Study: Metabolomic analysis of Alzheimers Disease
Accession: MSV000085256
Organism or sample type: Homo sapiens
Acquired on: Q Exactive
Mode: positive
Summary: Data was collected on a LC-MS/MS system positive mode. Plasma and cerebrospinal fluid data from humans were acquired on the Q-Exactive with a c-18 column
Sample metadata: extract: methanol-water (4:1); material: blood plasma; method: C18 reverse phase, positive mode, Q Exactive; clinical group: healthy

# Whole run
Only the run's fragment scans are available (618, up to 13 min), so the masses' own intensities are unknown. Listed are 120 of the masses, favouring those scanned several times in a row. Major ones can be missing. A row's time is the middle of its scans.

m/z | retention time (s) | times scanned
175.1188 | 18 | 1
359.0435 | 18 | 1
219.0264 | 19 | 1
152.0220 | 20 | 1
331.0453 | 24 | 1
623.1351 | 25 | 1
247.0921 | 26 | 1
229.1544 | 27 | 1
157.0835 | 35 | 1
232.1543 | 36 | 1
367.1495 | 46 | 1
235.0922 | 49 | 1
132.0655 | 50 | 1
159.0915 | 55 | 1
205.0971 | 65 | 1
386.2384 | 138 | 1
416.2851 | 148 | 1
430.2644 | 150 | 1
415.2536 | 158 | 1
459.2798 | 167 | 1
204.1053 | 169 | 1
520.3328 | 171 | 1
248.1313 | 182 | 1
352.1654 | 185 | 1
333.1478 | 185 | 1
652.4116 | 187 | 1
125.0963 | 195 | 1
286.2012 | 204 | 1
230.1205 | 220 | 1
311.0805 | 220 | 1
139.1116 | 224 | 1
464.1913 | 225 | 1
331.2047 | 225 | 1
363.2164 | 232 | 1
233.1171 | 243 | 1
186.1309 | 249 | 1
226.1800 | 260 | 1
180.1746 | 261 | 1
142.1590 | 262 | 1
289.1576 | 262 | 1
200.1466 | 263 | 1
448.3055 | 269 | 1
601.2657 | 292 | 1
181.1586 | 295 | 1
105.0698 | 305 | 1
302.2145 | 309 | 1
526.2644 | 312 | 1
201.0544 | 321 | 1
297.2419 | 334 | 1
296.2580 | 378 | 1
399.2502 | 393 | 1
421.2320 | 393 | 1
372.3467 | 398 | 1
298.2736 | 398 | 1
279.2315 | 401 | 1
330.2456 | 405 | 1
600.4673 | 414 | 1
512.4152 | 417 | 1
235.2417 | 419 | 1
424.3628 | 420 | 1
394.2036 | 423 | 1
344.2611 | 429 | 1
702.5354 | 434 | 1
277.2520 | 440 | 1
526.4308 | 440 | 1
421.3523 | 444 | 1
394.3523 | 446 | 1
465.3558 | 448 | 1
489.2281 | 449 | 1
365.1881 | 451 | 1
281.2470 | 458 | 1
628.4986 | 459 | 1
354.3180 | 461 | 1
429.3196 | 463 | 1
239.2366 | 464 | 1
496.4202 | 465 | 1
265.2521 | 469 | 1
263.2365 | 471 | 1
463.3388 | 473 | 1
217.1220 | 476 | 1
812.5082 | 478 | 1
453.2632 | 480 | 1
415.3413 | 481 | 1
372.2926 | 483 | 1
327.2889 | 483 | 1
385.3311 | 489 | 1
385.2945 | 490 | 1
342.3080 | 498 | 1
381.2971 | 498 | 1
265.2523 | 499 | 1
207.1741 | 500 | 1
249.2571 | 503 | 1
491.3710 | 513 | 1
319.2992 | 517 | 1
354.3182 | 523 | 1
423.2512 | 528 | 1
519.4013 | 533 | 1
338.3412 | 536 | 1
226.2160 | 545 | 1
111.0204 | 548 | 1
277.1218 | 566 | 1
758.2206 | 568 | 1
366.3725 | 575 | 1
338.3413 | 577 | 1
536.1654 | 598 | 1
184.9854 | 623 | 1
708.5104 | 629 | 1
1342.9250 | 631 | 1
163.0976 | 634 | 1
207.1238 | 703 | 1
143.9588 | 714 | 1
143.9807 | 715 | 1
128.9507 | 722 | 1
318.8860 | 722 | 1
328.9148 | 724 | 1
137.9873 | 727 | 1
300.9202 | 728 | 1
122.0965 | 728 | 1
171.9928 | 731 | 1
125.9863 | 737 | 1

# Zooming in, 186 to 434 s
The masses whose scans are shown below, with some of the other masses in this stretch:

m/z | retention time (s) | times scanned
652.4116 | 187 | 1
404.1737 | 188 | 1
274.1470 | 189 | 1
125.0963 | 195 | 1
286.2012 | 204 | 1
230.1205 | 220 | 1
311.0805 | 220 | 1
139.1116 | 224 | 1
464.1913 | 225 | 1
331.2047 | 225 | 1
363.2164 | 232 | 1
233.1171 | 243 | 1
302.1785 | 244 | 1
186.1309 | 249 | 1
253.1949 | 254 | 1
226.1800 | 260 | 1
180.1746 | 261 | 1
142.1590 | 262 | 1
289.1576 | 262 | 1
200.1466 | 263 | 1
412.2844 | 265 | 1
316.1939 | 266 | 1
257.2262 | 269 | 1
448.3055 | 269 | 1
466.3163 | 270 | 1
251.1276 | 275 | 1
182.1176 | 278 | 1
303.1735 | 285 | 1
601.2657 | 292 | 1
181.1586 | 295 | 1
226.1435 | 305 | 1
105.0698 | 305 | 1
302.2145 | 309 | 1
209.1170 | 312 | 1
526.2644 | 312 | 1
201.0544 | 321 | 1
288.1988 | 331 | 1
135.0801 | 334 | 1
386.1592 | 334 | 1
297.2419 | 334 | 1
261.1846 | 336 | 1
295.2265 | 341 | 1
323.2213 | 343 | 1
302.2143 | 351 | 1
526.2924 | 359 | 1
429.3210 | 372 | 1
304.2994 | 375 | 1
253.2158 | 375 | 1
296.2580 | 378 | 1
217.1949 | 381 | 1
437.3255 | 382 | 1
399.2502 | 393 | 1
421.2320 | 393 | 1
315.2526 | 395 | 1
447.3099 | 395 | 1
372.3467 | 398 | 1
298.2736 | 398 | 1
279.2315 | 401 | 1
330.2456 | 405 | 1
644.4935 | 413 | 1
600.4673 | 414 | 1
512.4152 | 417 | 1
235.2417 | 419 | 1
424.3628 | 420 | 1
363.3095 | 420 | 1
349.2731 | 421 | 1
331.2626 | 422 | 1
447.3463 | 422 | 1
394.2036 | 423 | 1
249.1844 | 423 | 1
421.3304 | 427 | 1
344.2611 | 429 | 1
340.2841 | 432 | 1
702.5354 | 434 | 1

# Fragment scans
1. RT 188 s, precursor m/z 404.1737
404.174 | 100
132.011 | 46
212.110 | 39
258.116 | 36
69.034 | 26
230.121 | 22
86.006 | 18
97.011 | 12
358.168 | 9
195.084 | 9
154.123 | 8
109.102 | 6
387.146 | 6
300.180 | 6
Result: Formula only (level 4): ion C18H30NO7S+; adduct uncertain.
Peaks: 404.174 = C18H30NO7S+ (precursor) | 358.168 = C17H28NO5S+ | 258.116 = C12H20NO3S+ | 230.121 = C11H20NO2S+ | 212.110 = C11H18NOS+ | 195.084 = C11H15OS+ | 154.123 = C9H16NO+ | 132.011 = C4H6NO2S+ | 109.102 = C8H13+ | 97.011 = C5H5S+ | 86.006 = C3H4NS+ | 69.034 = C4H5O+

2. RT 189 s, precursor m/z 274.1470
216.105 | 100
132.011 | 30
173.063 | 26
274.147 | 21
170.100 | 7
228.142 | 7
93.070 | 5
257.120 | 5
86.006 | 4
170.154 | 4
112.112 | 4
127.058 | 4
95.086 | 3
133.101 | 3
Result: C13H24NO3S+; most likely C13H23NO3S as [M+H]+. No structure assigned.
Peaks: 274.147 = C13H24NO3S+ (precursor) | 257.120 = C13H21O3S+ | 228.142 = C12H22NOS+ | 216.105 = C10H18NO2S+ | 173.063 = C8H13O2S+ | 170.100 = C9H16NS+ | 132.011 = C4H6NO2S+ | 93.070 = C7H9+ | 86.006 = C3H4NS+

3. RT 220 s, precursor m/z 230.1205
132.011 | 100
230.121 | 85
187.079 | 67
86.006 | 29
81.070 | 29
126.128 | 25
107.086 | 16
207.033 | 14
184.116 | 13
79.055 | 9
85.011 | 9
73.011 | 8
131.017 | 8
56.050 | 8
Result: The ion is C11H20NO2S+. Class: Carboxylic acids and derivatives.
Peaks: 230.121 = C11H20NO2S+ (precursor) | 187.079 = C9H15O2S+ | 184.116 = C10H18NS+ | 132.011 = C4H6NO2S+ | 131.017 = C5H7O2S+ | 126.128 = C8H16N+ | 107.086 = C8H11+ | 86.006 = C3H4NS+ | 85.011 = C4H5S+ | 81.070 = C6H9+ | 79.055 = C6H7+ | 73.011 = C3H5S+ | 56.050 = C3H6N+

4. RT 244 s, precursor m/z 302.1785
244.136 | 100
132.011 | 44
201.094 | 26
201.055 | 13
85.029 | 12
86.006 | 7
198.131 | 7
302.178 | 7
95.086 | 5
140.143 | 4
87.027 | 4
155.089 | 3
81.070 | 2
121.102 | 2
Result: C15H28NO3S+; most likely C15H27NO3S as [M+H]+. No structure assigned.
Peaks: 302.178 = C15H28NO3S+ (precursor) | 244.136 = C12H22NO2S+ | 201.094 = C10H17O2S+ | 198.131 = C11H20NS+ | 132.011 = C4H6NO2S+ | 95.086 = C7H11+ | 86.006 = C3H4NS+ | 85.029 = C4H5O2+

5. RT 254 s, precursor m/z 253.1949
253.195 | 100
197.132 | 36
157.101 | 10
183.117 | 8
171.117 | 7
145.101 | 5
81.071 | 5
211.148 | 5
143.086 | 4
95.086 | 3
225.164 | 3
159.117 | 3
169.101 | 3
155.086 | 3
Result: The ion is C19H25+.
Peaks: 253.195 = C19H25+ (precursor) | 225.164 = C17H21+ | 211.148 = C16H19+ | 197.132 = C15H17+ | 183.117 = C14H15+ | 171.117 = C13H15+ | 169.101 = C13H13+ | 159.117 = C12H15+ | 157.101 = C12H13+ | 155.086 = C12H11+ | 145.101 = C11H13+ | 143.086 = C11H11+ | 95.086 = C7H11+ | 81.071 = C6H9+

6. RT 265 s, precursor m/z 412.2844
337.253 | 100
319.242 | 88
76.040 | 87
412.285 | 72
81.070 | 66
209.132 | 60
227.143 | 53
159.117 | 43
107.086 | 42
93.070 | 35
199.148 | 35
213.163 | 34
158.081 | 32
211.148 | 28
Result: The ion is C26H38NO3+. Class: Steroids and steroid derivatives.
Peaks: 412.285 = C26H38NO3+ (precursor) | 337.253 = C24H33O+ | 319.242 = C24H31+ | 227.143 = C16H19O+ | 213.163 = C16H21+ | 211.148 = C16H19+ | 209.132 = C16H17+ | 199.148 = C15H19+ | 159.117 = C12H15+ | 158.081 = C7H12NO3+ | 107.086 = C8H11+ | 93.070 = C7H9+ | 81.070 = C6H9+ | 76.040 = C2H6NO2+

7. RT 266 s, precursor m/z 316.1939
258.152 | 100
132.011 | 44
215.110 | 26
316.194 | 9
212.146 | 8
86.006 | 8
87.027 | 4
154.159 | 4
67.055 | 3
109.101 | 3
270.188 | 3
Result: C16H30NO3S+; most likely C16H29NO3S as [M+H]+. No structure assigned.
Peaks: 316.194 = C16H30NO3S+ (precursor) | 258.152 = C13H24NO2S+ | 215.110 = C11H19O2S+ | 212.146 = C12H22NS+ | 132.011 = C4H6NO2S+ | 86.006 = C3H4NS+

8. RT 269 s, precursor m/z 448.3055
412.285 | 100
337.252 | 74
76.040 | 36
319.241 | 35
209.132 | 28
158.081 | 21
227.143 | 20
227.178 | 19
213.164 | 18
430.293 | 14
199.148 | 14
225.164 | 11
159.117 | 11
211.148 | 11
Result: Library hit: glycocholic acid; C26H43NO6; [M+H-H2O]+; CC(CCC(O)=NCC(=O)O)C1CCC2C3C(O)CC4CC(O)CCC4(C)C3CC(O)C12C.
Peaks: 412.285 = C26H38NO3+ | 337.252 = C24H33O+ | 227.143 = C16H19O+ | 225.164 = C17H21+ | 213.164 = C16H21+ | 211.148 = C16H19+ | 209.132 = C16H17+ | 199.148 = C15H19+ | 159.117 = C12H15+ | 158.081 = C7H12NO3+ from *C(C)CCC(O)=NCC(=O)O | 76.040 = C2H6NO2+

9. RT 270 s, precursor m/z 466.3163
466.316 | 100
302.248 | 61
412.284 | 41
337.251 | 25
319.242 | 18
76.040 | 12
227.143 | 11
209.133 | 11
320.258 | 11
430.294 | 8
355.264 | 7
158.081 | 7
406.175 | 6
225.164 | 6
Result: [M+H]+ of C26H43NO6: glycocholic acid, CC(CCC(=O)NCC(=O)O)C1CCC2C3C(O)CC4CC(O)CCC4(C)C3CC(O)C12C, or an isomer much like it.
Peaks: 466.316 = C26H44NO6+ (precursor) | 412.284 = C26H38NO3+ | 355.264 = C24H35O2+ | 320.258 = C20H34NO2+ | 319.242 = C24H31+ | 302.248 = C20H32NO+ | 227.143 = C16H19O+ | 225.164 = C17H21+ | 209.133 = C16H17+ | 158.081 = C7H12NO3+ | 76.040 = C2H6NO2+
Ranked candidates for C26H43NO6 [M+H]+: glycocholic acid, CC(CCC(=O)NCC(=O)O)C1CCC2C3C(O)CC4CC(O)CCC4(C)C3CC(O)C12C (44%) | CC(CCC(=O)NCC(=O)O)C1CCC2C3(O)CCC4CC(O)CCC4(C)C3CC(O)C12C (11%) | glycohyocholic acid, CC(CCC(=O)NCC(=O)O)C1CCC2C3C(O)C(O)C4CC(O)CCC4(C)C3CCC12C (7%) | CC(CCC(=O)NCC(=O)O)C1CCC2C3CC(O)C4CC(O)CCC4(C)C3CC(O)C12C (5%) | CC(CCC(=O)O)C1CCC2C3C(O)CC4CC(OC(=O)CN)CCC4(C)C3CC(O)C12C (4%) | something else (29%)

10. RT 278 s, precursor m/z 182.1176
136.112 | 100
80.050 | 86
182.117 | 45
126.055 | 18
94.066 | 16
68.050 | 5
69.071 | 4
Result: C10H16NO2+; most likely C10H15NO2 as [M+H]+. No structure assigned.
Peaks: 182.117 = C10H16NO2+ (precursor) | 136.112 = C9H14N+ | 126.055 = C6H8NO2+ | 94.066 = C6H8N+ | 80.050 = C5H6N+ | 68.050 = C4H6N+
Ranked candidates for C10H15NO2 [M+H]+: 4-methyl-2-(1h-pyrrol-1-yl)pentanoic acid, CC(C)CC(C(=O)O)n1cccc1 (24%) | 3-methyl-2-pyrrol-1-ylpentanoic acid, CCC(C)C(C(=O)O)n1cccc1 (6%) | something else (70%)

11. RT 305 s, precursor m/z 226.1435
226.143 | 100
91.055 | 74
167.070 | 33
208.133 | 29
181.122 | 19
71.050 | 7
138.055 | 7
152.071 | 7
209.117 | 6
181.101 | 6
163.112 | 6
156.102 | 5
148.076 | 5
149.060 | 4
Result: C12H20NO3+; most likely C12H19NO3 as [M+H]+. No structure assigned.
Peaks: 226.143 = C12H20NO3+ (precursor) | 209.117 = C12H17O3+ | 208.133 = C12H18NO2+ | 181.122 = C11H17O2+ | 167.070 = C9H11O3+ | 163.112 = C11H15O+ | 156.102 = C8H14NO2+ | 152.071 = C8H10NO2+ | 149.060 = C9H9O2+ | 148.076 = C9H10NO+ | 138.055 = C7H8NO2+ | 91.055 = C7H7+ | 71.050 = C4H7O+

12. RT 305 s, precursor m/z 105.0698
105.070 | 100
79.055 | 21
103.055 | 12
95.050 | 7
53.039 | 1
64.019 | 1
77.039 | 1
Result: The ion is C8H9+.
Peaks: 105.070 = C8H9+ (precursor) | 79.055 = C6H7+ | 53.039 = C4H5+

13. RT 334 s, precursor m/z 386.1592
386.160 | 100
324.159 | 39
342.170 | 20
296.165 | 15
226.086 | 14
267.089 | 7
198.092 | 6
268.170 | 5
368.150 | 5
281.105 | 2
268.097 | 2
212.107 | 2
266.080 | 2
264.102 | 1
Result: C21H24NO6+; most likely C21H23NO6 as [M+H]+. No structure assigned.
Peaks: 386.160 = C21H24NO6+ (precursor) | 368.150 = C21H22NO5+ | 342.170 = C20H24NO4+ | 324.159 = C20H22NO3+ | 296.165 = C19H22NO2+ | 268.170 = C18H22NO+ | 268.097 = C16H14NO3+ | 267.089 = C16H13NO3+• | 226.086 = C14H12NO2+ | 212.107 = C14H14NO+ | 198.092 = C13H12NO+

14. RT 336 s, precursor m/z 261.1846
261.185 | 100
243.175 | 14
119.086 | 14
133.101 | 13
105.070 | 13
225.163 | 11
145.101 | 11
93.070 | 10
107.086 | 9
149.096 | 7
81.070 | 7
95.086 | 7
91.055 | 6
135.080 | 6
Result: The ion is C17H25O2+.
Peaks: 261.185 = C17H25O2+ (precursor) | 243.175 = C17H23O+ | 225.163 = C17H21+ | 149.096 = C10H13O+ | 145.101 = C11H13+ | 135.080 = C9H11O+ | 133.101 = C10H13+ | 119.086 = C9H11+ | 107.086 = C8H11+ | 105.070 = C8H9+ | 95.086 = C7H11+ | 93.070 = C7H9+ | 91.055 = C7H7+ | 81.070 = C6H9+

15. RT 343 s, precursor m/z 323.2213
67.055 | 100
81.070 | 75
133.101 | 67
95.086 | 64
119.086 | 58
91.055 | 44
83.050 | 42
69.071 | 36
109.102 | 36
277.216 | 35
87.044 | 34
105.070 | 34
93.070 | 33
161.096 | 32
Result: The ion is C19H31O4+.
Peaks: 277.216 = C18H29O2+ | 161.096 = C11H13O+ | 133.101 = C10H13+ | 119.086 = C9H11+ | 109.102 = C8H13+ | 105.070 = C8H9+ | 95.086 = C7H11+ | 93.070 = C7H9+ | 91.055 = C7H7+ | 87.044 = C4H7O2+ | 83.050 = C5H7O+ | 81.070 = C6H9+ | 69.071 = C5H9+ | 67.055 = C5H7+

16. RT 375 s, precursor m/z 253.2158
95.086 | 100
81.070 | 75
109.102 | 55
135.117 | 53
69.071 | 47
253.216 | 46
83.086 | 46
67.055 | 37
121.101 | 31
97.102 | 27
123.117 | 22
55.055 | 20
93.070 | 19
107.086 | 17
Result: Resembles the [M+H-H2O]+ spectrum of FA 16:1 (m/z 237.2213); the precursor differs by +O. Ion formula C16H29O2+. Likely change: an extra oxygen (hydroxylated or oxidized form). Treat the relationship as a lead only.
Peaks: 253.216 = C16H29O2+ (precursor) | 135.117 = C10H15+ | 123.117 = C9H15+ | 121.101 = C9H13+ | 109.102 = C8H13+ | 107.086 = C8H11+ | 97.102 = C7H13+ | 95.086 = C7H11+ | 93.070 = C7H9+ | 83.086 = C6H11+ | 81.070 = C6H9+ | 69.071 = C5H9+ | 67.055 = C5H7+ | 55.055 = C4H7+

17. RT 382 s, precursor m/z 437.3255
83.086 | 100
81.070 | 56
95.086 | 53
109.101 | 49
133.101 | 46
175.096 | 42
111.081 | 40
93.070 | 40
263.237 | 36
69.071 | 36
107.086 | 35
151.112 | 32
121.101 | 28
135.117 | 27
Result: The ion is C26H45O5+.
Peaks: 263.237 = C18H31O+ | 175.096 = C8H15O4+ | 151.112 = C10H15O+ | 135.117 = C10H15+ | 133.101 = C10H13+ | 121.101 = C9H13+ | 111.081 = C7H11O+ | 109.101 = C8H13+ | 107.086 = C8H11+ | 95.086 = C7H11+ | 93.070 = C7H9+ | 83.086 = C6H11+ | 81.070 = C6H9+ | 69.071 = C5H9+

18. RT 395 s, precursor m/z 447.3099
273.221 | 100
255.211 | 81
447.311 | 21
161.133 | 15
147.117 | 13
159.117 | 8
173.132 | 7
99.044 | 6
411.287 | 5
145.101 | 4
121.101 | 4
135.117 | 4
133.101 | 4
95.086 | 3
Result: The ion is C27H43O5+.
Peaks: 447.311 = C27H43O5+ (precursor) | 273.221 = C19H29O+ | 255.211 = C19H27+ | 173.132 = C13H17+ | 161.133 = C12H17+ | 159.117 = C12H15+ | 147.117 = C11H15+ | 145.101 = C11H13+ | 99.044 = C5H7O2+

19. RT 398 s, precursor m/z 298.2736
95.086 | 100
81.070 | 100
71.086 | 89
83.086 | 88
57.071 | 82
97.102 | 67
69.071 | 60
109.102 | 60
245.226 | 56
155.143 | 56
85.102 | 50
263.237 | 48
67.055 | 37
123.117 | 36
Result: The ion is C18H36NO2+.
Peaks: 263.237 = C18H31O+ | 245.226 = C18H29+ | 155.143 = C10H19O+ | 123.117 = C9H15+ | 109.102 = C8H13+ | 97.102 = C7H13+ | 95.086 = C7H11+ | 85.102 = C6H13+ | 83.086 = C6H11+ | 81.070 = C6H9+ | 71.086 = C5H11+ | 69.071 = C5H9+ | 67.055 = C5H7+ | 57.071 = C4H9+

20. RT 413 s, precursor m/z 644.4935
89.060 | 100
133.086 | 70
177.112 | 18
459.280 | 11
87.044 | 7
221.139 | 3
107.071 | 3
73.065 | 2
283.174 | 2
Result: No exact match. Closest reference: Polidocanol, CCCCCCCCCCCCOCCOCCOCCOCCOCCOCCOCCOCCOCCO ([M+NH4]+ 600.4681), shifted by +44.0262 (+C2H4O). Ion C32H70NO11+, neutral C32H66O11. The scaffold is a hypothesis.
Peaks: 459.280 = C20H43O11+ | 221.139 = C10H21O5+ | 177.112 = C8H17O4+ | 133.086 = C6H13O3+ | 107.071 = C4H11O3+ | 89.060 = C4H9O2+ | 87.044 = C4H7O2+ | 73.065 = C4H9O+

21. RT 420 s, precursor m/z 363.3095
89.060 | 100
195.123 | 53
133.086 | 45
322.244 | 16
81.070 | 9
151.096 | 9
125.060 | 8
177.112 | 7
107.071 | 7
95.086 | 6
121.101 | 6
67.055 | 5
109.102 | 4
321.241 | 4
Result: C20H43O5+; most likely C20H42O5 as [M+H]+. No structure assigned.
Peaks: 195.123 = C8H19O5+ | 151.096 = C6H15O4+ | 125.060 = C7H9O2+ | 121.101 = C9H13+ | 109.102 = C8H13+ | 107.071 = C4H11O3+ | 95.086 = C7H11+ | 81.070 = C6H9+ | 67.055 = C5H7+

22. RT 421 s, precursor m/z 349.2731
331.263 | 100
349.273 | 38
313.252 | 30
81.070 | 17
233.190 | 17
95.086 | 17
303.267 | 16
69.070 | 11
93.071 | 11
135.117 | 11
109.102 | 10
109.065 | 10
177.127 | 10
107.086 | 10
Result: The ion is C22H37O3+.
Peaks: 349.273 = C22H37O3+ (precursor) | 331.263 = C22H35O2+ | 313.252 = C22H33O+ | 233.190 = C16H25O+ | 177.127 = C12H17O+ | 135.117 = C10H15+ | 109.102 = C8H13+ | 109.065 = C7H9O+ | 107.086 = C8H11+ | 95.086 = C7H11+ | 93.071 = C7H9+ | 81.070 = C6H9+ | 69.070 = C5H9+
Ranked candidates for C22H38O4 [M+H-H2O]+: 7-[2-(3-hydroxydec-1-enyl)-5-oxocyclopentyl]heptanoic acid, CCCCCCCC(O)C=CC1CCC(=O)C1CCCCCCC(=O)O (12%) | CCCCCC(O)C=CC1CCC(=O)C1CCCCC(C)(C)CC(=O)O (8%) | something else (80%)

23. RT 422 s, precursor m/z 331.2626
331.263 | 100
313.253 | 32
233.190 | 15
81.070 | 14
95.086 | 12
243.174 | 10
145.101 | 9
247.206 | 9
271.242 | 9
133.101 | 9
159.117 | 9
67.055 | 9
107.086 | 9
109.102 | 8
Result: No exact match. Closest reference: FA 18:3 ([M+H-H2O]+ 261.2213), shifted by +70.0419 (+C4H6O). That gives C22H35O2+. The link is tentative.
Peaks: 331.263 = C22H35O2+ (precursor) | 313.253 = C22H33O+ | 247.206 = C17H27O+ | 243.174 = C17H23O+ | 233.190 = C16H25O+ | 159.117 = C12H15+ | 145.101 = C11H13+ | 133.101 = C10H13+ | 109.102 = C8H13+ | 107.086 = C8H11+ | 95.086 = C7H11+ | 81.070 = C6H9+ | 67.055 = C5H7+

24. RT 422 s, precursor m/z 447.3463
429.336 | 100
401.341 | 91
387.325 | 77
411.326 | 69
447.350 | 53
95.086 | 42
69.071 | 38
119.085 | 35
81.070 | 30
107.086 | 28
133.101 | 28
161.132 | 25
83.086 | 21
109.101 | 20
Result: The ion is C28H47O4+.
Peaks: 447.350 = C28H47O4+ (precursor) | 429.336 = C28H45O3+ | 411.326 = C28H43O2+ | 401.341 = C27H45O2+ | 387.325 = C26H43O2+ | 161.132 = C12H17+ | 133.101 = C10H13+ | 119.085 = C9H11+ | 109.101 = C8H13+ | 107.086 = C8H11+ | 95.086 = C7H11+ | 83.086 = C6H11+ | 81.070 = C6H9+ | 69.071 = C5H9+

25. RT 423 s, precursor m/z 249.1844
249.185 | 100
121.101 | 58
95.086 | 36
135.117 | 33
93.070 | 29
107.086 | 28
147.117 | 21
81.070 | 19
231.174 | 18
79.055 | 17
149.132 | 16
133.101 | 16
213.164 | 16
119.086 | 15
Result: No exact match. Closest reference: FA 18:3;O ([M+H-H2O]+ 277.2162), shifted by -28.0313 (-C2H4). That gives C16H25O2+. The scaffold is a hypothesis.
Peaks: 249.185 = C16H25O2+ (precursor) | 231.174 = C16H23O+ | 213.164 = C16H21+ | 149.132 = C11H17+ | 147.117 = C11H15+ | 135.117 = C10H15+ | 133.101 = C10H13+ | 121.101 = C9H13+ | 119.086 = C9H11+ | 107.086 = C8H11+ | 95.086 = C7H11+ | 93.070 = C7H9+ | 81.070 = C6H9+ | 79.055 = C6H7+

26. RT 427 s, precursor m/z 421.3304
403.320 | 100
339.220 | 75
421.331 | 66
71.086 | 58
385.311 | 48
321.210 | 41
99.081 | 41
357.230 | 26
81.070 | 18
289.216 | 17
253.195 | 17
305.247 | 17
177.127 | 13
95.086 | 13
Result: The ion is C26H45O4+.
Peaks: 421.331 = C26H45O4+ (precursor) | 403.320 = C26H43O3+ | 385.311 = C26H41O2+ | 177.127 = C12H17O+ | 99.081 = C6H11O+ | 95.086 = C7H11+ | 81.070 = C6H9+ | 71.086 = C5H11+

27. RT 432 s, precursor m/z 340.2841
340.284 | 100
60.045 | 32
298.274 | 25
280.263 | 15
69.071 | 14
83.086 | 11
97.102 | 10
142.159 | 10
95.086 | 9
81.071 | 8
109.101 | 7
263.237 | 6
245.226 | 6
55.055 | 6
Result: The ion is C20H38NO3+.
Peaks: 340.284 = C20H38NO3+ (precursor) | 298.274 = C18H36NO2+ | 280.263 = C18H34NO+ | 263.237 = C18H31O+ | 142.159 = C9H20N+ | 109.101 = C8H13+ | 97.102 = C7H13+ | 95.086 = C7H11+ | 83.086 = C6H11+ | 81.071 = C6H9+ | 69.071 = C5H9+ | 60.045 = C2H6NO+ | 55.055 = C4H7+

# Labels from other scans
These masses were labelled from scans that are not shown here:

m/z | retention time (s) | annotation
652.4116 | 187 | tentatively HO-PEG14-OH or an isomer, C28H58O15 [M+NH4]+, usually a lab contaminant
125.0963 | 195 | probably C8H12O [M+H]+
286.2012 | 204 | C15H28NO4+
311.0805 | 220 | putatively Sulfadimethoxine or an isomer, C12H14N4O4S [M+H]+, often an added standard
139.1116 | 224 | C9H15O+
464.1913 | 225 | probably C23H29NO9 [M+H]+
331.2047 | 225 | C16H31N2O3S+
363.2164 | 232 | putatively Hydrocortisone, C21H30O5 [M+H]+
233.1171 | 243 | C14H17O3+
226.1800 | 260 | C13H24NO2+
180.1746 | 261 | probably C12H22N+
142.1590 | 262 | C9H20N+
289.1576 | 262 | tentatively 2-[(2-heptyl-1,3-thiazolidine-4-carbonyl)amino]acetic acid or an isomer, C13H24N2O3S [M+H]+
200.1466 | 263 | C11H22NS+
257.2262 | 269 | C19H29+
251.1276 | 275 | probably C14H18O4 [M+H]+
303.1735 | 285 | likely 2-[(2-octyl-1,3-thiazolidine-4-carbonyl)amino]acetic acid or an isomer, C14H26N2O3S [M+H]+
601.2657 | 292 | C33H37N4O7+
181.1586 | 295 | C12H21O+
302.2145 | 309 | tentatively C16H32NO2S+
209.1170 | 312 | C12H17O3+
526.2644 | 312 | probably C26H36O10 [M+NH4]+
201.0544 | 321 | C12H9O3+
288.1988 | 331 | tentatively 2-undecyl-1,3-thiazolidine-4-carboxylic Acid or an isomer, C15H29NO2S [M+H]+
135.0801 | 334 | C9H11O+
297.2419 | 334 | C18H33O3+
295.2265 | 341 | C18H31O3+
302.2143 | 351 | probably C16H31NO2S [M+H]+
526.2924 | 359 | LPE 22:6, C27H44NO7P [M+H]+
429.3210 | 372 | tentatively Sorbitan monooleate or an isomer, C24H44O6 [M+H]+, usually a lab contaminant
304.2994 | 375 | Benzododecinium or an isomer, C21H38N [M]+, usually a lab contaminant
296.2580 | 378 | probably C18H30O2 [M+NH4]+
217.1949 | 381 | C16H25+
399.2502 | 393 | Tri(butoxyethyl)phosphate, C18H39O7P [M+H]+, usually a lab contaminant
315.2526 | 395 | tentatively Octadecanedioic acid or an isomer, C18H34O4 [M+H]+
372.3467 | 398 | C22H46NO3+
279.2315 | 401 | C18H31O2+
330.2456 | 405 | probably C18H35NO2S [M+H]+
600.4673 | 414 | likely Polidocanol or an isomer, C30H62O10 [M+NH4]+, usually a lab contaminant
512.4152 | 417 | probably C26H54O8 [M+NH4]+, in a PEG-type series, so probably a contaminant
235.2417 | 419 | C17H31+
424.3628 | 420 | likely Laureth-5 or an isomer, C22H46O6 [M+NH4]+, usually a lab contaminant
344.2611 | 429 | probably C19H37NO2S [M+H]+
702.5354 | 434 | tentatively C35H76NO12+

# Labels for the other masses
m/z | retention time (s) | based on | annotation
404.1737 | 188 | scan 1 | C18H30NO7S+
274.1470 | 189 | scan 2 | probably C13H23NO3S [M+H]+
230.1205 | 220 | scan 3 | C11H20NO2S+
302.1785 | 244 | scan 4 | probably C15H27NO3S [M+H]+
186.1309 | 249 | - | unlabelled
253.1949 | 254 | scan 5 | C19H25+
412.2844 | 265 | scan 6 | C26H38NO3+
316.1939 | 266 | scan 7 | probably C16H29NO3S [M+H]+
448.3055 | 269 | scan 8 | putatively glycocholic acid, C26H43NO6 [M+H-H2O]+
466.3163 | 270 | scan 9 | glycocholic acid or an isomer, C26H43NO6 [M+H]+
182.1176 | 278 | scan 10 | probably C10H15NO2 [M+H]+
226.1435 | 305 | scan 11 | probably C12H19NO3 [M+H]+
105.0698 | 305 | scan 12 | C8H9+
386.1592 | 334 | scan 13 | probably C21H23NO6 [M+H]+
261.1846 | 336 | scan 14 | C17H25O2+
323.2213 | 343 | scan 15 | C19H31O4+
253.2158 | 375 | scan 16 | C16H29O2+
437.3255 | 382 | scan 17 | C26H45O5+
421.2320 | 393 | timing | probably [M+Na]+ of the molecule that gives 399.2502 (Tri(butoxyethyl)phosphate), usually a lab contaminant
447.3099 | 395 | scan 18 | C27H43O5+
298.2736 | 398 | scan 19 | C18H36NO2+
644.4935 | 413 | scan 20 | probably C32H66O11 [M+NH4]+, in a PEG-type series, so probably a contaminant
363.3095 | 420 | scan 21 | probably C20H42O5 [M+H]+
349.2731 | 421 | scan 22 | C22H37O3+
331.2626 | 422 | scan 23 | C22H35O2+
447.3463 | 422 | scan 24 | C28H47O4+
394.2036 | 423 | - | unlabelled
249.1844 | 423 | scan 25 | C16H25O2+
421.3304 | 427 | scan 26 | C26H45O4+
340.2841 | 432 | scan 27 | C20H38NO3+

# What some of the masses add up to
- At 393 s, 2 masses probably come from one molecule, Tri(butoxyethyl)phosphate (C18H39O7P), usually a lab contaminant: 399.2502 [M+H]+ and 421.2320 [M+Na]+.